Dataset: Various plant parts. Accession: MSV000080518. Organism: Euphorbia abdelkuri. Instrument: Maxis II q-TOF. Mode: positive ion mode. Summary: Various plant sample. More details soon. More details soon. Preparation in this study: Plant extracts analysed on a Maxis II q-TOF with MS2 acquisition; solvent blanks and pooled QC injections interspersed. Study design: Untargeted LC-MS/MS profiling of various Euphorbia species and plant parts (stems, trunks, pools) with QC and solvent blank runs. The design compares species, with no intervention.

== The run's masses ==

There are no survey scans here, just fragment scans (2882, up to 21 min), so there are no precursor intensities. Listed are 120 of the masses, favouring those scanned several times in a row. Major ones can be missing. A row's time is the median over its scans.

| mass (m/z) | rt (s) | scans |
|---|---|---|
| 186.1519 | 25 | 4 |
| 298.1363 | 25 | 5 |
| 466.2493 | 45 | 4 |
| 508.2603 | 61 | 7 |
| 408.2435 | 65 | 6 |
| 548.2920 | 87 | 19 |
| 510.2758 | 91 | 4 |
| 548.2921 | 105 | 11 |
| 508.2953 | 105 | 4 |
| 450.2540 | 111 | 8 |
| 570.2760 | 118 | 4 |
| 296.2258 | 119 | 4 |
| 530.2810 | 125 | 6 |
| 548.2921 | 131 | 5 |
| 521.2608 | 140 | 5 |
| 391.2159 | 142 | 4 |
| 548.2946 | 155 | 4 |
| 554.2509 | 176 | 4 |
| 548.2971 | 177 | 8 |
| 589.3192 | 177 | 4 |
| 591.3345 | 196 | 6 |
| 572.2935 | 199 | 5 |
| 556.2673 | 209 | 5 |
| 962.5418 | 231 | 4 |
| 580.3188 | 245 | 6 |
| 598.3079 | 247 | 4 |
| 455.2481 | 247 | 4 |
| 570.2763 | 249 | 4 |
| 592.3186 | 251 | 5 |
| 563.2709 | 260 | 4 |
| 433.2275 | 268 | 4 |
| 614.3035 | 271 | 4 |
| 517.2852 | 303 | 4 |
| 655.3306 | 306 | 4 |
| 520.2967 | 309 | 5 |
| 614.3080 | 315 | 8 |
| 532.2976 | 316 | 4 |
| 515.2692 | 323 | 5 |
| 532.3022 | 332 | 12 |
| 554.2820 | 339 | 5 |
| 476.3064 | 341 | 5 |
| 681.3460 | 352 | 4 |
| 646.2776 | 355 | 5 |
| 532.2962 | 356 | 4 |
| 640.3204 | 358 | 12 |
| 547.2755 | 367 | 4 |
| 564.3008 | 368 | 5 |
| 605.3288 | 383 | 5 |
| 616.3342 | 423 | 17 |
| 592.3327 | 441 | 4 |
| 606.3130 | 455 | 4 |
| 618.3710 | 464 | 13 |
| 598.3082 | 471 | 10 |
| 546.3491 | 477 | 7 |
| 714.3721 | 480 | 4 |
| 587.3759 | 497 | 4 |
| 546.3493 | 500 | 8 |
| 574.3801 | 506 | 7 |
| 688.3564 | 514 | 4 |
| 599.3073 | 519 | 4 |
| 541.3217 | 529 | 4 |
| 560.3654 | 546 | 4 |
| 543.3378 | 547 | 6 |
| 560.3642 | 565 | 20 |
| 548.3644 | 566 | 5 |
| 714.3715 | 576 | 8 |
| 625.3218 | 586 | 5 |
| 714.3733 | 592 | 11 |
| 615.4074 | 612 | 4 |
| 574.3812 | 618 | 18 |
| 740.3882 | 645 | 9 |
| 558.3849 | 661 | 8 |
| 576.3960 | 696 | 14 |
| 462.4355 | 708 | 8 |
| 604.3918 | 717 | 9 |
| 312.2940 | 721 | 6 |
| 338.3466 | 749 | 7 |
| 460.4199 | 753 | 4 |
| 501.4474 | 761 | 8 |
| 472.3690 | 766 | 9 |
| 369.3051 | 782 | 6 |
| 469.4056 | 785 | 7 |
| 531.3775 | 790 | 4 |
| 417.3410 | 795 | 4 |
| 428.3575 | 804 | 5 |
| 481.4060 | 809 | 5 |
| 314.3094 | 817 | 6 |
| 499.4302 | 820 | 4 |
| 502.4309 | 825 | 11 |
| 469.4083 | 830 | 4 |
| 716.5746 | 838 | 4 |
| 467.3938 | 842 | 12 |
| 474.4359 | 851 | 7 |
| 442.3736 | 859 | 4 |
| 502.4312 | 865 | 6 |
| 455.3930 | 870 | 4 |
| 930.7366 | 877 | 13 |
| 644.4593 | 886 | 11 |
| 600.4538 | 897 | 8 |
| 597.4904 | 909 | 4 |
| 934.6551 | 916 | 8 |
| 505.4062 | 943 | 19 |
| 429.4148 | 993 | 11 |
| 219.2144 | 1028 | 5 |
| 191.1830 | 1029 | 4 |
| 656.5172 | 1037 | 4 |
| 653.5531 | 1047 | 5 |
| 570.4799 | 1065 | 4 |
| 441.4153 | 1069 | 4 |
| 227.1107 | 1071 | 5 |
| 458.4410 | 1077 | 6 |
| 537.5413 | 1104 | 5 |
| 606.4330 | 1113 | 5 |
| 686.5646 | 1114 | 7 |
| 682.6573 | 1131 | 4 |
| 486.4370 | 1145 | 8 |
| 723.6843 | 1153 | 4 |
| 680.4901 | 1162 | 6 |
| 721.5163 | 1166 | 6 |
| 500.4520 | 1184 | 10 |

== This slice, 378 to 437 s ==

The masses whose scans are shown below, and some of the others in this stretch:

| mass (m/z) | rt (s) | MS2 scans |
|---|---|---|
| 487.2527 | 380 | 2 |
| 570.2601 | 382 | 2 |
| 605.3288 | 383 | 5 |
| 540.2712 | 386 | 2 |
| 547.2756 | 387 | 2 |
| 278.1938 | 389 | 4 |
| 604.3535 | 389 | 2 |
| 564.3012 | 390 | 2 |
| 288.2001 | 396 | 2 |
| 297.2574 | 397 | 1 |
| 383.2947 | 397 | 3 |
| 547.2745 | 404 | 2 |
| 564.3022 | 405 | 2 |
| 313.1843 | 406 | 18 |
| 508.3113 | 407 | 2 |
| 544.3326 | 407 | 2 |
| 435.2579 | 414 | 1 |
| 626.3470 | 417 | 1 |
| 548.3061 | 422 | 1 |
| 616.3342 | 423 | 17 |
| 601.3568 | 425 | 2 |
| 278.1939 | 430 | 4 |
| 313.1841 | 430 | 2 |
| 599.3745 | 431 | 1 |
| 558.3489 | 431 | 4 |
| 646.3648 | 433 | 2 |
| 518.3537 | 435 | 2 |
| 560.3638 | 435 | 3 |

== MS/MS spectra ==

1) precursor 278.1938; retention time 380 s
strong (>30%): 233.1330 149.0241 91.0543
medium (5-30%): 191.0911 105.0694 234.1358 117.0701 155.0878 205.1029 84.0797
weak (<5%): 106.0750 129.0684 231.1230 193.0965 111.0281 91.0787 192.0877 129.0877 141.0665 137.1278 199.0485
Tentative formulas, best first: C17H28NS+, score 0.64. If right, neutral C17H27NS, [M+H]+. Assuming C17H28NS+: peaks explained: 233.1330 C15H21S+, 205.1029 C13H17S+, 155.0878 C9H15S+, 117.0701 C9H9+, 105.0694 C8H9+, 91.0543 C7H7+, 84.0797 C5H10N+.

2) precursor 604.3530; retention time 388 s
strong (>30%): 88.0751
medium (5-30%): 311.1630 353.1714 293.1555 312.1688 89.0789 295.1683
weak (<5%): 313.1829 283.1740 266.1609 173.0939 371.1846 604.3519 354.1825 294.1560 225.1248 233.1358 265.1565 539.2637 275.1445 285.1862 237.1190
Tentative formulas, best first: C30H56NO7P2+, score 0.20. By mass alone: 88.0751 C4H10NO+.

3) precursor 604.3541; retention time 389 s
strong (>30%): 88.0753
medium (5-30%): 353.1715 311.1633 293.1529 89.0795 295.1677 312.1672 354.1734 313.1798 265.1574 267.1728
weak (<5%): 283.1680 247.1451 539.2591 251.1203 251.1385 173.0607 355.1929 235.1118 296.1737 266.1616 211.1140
Tentative formulas, best first: C30H56NO7P2+, score 0.12. By mass alone: 88.0753 C4H10NO+.

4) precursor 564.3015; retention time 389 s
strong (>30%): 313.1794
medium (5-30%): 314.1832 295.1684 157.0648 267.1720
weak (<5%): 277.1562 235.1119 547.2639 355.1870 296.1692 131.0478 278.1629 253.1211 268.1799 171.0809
Ion formula probably C33H42NO7+. (p = 0.61).
Peak assignments:
- 547.2639 C33H39O7+
- 355.1870 C22H27O4+
- 277.1562 C20H21O+
- 267.1720 C19H23O+
- 235.1119 C17H15O+
- 157.0648 C11H9O+

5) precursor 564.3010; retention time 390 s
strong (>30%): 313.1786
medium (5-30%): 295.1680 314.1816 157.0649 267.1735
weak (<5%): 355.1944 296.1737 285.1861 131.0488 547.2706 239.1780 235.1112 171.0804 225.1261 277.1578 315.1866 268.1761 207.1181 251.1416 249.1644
Ion formula probably C33H42NO7+. (p = 0.61).
Peak assignments:
- 267.1735 C19H23O+
- 157.0649 C11H9O+

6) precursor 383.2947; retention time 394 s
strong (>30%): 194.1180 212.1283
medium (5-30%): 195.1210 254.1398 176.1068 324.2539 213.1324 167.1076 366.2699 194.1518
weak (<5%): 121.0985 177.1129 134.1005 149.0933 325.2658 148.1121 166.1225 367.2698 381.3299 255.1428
Ion formula probably C21H39N2O4+. (p = 0.78).
Peak assignments:
- 324.2539 C19H34NO3+
- 254.1398 C13H20NO4+
- 212.1283 C11H18NO3+
- 194.1518 C12H20NO+
- 194.1180 C11H16NO2+
- 176.1068 C11H14NO+
- 167.1076 C10H15O2+
- 121.0985 C4H13N2O2+

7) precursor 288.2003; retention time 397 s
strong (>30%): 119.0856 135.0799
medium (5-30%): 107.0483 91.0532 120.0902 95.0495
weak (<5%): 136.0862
Tentative formulas, best first: C15H30NO2S+, score 0.22.

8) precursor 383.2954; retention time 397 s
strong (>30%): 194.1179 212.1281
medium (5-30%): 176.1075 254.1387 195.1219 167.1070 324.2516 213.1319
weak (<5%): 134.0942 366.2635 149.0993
Ion formula probably C21H39N2O4+. (p = 0.78).
Peak assignments:
- 366.2635 C21H36NO4+
- 324.2516 C19H34NO3+
- 254.1387 C13H20NO4+
- 212.1281 C11H18NO3+
- 194.1179 C11H16NO2+
- 176.1075 C11H14NO+
- 167.1070 C10H15O2+

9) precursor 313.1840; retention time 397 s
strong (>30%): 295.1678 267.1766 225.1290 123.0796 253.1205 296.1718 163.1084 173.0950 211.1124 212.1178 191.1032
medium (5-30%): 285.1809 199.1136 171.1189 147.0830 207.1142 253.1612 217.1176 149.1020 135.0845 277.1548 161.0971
Ion formula probably C20H25O3+. (p = 0.74).
Peak assignments:
- 285.1809 C19H25O2+
- 277.1548 C20H21O+
- 267.1766 C19H23O+
- 253.1205 C17H17O2+
- 225.1290 C16H17O+
- 211.1124 C15H15O+
- 207.1142 C16H15+
- 199.1136 C14H15O+
- 173.0950 C12H13O+
- 161.0971 C11H13O+
- 123.0796 C8H11O+

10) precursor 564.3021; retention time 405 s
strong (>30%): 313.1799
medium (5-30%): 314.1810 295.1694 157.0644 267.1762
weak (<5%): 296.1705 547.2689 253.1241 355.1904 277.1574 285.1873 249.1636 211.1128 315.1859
Ion formula probably C33H42NO7+. (p = 0.61).
Peak assignments:
- 267.1762 C19H23O+
- 157.0644 C11H9O+

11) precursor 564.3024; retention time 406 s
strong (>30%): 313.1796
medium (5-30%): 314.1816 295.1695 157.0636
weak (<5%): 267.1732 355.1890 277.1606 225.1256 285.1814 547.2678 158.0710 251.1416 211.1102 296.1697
Ion formula probably C33H42NO7+. (p = 0.61).
Peak assignments:
- 355.1890 C22H27O4+
- 267.1732 C19H23O+
- 157.0636 C11H9O+

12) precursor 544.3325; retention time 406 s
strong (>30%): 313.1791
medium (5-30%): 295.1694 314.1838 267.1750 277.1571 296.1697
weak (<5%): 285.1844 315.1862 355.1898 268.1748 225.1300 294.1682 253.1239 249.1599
Ion C31H46NO7+, likely [M+NH4]+ of C31H42O7; structure open. (p = 0.94). Likely class: Prenol lipids.
Peak assignments:
- 285.1844 C19H25O2+
- 277.1571 C20H21O+
- 267.1750 C19H23O+

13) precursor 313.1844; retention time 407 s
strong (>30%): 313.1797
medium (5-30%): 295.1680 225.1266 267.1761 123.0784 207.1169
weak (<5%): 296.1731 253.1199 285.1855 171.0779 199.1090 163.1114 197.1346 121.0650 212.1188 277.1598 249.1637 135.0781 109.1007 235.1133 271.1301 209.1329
Ion formula probably C20H25O3+. (p = 0.74).
Peak assignments:
- 285.1855 C19H25O2+
- 277.1598 C20H21O+
- 271.1301 C17H19O3+
- 267.1761 C19H23O+
- 253.1199 C17H17O2+
- 249.1637 C19H21+
- 235.1133 C17H15O+
- 225.1266 C16H17O+
- 209.1329 C16H17+
- 207.1169 C16H15+
- 199.1090 C14H15O+
- 163.1114 C11H15O+
- 123.0784 C8H11O+
- 121.0650 C8H9O+
- 109.1007 C8H13+

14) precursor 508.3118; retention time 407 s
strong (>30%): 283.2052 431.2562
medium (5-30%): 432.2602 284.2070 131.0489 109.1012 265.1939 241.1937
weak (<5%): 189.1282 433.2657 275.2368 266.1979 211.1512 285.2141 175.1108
Ion formula probably C28H46NO5S+. (p = 0.79).
Peak assignments:
- 431.2562 C26H39O3S+
- 265.1939 C20H25+
- 241.1937 C18H25+
- 131.0489 C9H7O+
- 109.1012 C8H13+

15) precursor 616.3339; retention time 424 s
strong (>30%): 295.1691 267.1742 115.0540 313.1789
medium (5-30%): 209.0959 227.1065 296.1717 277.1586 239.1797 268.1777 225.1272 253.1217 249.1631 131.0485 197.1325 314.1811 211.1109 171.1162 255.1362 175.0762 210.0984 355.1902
Tentative formulas, best first: C30H50NO12+, score 0.12.

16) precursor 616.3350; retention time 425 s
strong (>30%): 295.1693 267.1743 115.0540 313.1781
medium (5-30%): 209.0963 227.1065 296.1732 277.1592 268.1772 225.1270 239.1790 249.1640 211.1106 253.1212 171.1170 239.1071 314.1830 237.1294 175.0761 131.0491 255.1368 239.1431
Tentative formulas, best first: C30H50NO12+, score 0.12.

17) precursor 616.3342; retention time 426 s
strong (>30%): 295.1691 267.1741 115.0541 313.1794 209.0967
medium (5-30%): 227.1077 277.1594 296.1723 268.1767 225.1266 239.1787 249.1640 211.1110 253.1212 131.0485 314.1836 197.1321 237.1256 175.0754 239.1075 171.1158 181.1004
Tentative formulas, best first: C30H50NO12+, score 0.12.

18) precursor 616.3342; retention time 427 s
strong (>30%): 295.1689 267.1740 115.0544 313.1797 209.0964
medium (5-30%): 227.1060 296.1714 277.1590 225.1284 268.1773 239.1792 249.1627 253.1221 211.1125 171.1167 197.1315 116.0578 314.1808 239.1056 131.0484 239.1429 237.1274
Tentative formulas, best first: C30H50NO12+, score 0.15.

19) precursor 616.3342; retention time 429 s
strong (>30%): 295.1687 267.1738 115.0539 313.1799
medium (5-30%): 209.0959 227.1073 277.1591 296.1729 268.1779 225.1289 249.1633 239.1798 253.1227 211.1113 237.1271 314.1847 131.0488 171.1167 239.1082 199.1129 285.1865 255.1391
Tentative formulas, best first: C30H50NO12+, score 0.14.

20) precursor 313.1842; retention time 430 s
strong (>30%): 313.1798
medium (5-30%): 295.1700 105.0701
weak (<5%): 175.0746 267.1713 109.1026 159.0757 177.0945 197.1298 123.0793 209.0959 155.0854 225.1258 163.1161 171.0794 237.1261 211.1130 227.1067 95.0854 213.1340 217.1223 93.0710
By mass alone: 109.1026 C8H13+, 93.0710 C7H9+.

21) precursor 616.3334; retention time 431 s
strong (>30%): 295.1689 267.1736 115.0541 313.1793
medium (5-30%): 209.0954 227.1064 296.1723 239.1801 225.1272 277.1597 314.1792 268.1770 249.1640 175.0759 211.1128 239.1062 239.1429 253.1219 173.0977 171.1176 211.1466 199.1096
Tentative formulas, best first: C30H50NO12+, score 0.14.

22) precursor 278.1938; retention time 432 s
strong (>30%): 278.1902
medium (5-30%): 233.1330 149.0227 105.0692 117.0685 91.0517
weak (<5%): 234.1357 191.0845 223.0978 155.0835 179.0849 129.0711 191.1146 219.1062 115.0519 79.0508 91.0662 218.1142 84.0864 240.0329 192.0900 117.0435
Composition C20H24N+; not identified further. (p = 0.98). Likely class: Dibenzocycloheptenes. A better scan would help confirm this.
Peak assignments:
- 278.1902 C20H24N+ precursor
- 233.1330 C18H17+
- 191.0845 C15H11+
- 179.0849 C14H11+
- 155.0835 C12H11+
- 129.0711 C10H9+
- 117.0685 C9H9+
- 105.0692 C8H9+

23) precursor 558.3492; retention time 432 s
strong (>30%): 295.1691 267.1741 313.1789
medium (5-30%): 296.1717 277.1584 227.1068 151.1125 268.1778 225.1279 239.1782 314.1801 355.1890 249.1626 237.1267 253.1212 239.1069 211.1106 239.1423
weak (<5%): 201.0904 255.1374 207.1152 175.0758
Tentative formulas, best first: C29H52NO7S+, score 0.11.

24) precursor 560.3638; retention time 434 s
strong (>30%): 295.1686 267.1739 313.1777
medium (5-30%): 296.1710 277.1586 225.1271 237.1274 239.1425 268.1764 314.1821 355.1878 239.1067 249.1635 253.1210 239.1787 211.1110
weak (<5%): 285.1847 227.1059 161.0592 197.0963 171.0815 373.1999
Ion C32H50NO7+, likely [M+NH4]+ of C32H46O7; structure open. (p = 0.97). Likely class: Prenol lipids.
Peak assignments:
- 373.1999 C22H29O5+
- 355.1878 C22H27O4+
- 285.1847 C19H25O2+
- 277.1586 C20H21O+
- 267.1739 C19H23O+
- 253.1210 C17H17O2+
- 249.1635 C19H21+
- 239.1787 C18H23+
- 239.1425 C17H19O+
- 239.1067 C16H15O2+
- 237.1274 C17H17O+
- 227.1059 C15H15O2+
- 225.1271 C16H17O+
- 211.1110 C15H15O+
- 197.0963 C14H13O+
- 171.0815 C12H11O+
- 161.0592 C10H9O2+

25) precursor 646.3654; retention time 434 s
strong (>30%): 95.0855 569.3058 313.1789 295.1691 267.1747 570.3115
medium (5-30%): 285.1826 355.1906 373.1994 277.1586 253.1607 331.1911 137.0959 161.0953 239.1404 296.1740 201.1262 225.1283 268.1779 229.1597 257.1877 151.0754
Tentative formulas, best first: C28H56NO15+, score 0.34.

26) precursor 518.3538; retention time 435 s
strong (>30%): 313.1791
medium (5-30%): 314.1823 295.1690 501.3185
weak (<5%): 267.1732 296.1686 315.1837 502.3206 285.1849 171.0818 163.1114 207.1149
Ion formula probably C30H48NO6+. A better scan would help confirm this. (p = 0.62).
Peak assignments:
- 501.3185 C30H45O6+
- 267.1732 C19H23O+

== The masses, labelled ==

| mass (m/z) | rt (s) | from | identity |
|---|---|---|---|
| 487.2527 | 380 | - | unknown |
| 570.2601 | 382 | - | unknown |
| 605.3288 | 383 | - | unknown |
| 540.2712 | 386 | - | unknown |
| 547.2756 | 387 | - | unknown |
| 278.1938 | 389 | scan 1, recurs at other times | unknown (perhaps background, or a peak's tail) |
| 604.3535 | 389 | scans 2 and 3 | unknown |
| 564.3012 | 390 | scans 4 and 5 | tentatively C33H42NO7+ |
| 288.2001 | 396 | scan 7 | unknown |
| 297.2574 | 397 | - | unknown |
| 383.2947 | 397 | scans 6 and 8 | tentatively C21H39N2O4+ |
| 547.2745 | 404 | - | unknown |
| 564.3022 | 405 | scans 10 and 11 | tentatively C33H42NO7+ |
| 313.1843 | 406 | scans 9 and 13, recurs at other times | tentatively C20H25O3+ (perhaps background, or a peak's tail) |
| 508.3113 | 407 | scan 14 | tentatively C28H46NO5S+ |
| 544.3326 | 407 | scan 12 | probably C31H42O7 [M+NH4]+ |
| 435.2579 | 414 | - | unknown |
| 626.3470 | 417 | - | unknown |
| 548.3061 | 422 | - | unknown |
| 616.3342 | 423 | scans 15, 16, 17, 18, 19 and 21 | unknown |
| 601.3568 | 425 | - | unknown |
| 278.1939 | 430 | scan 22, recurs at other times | probably C20H24N+ (perhaps background, or a peak's tail) |
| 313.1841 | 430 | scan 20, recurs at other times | unknown (perhaps background, or a peak's tail) |
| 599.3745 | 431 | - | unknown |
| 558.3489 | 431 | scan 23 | unknown |
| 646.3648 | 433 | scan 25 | unknown |
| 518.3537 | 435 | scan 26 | tentatively C30H48NO6+ |
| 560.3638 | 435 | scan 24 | probably C32H46O7 [M+NH4]+ |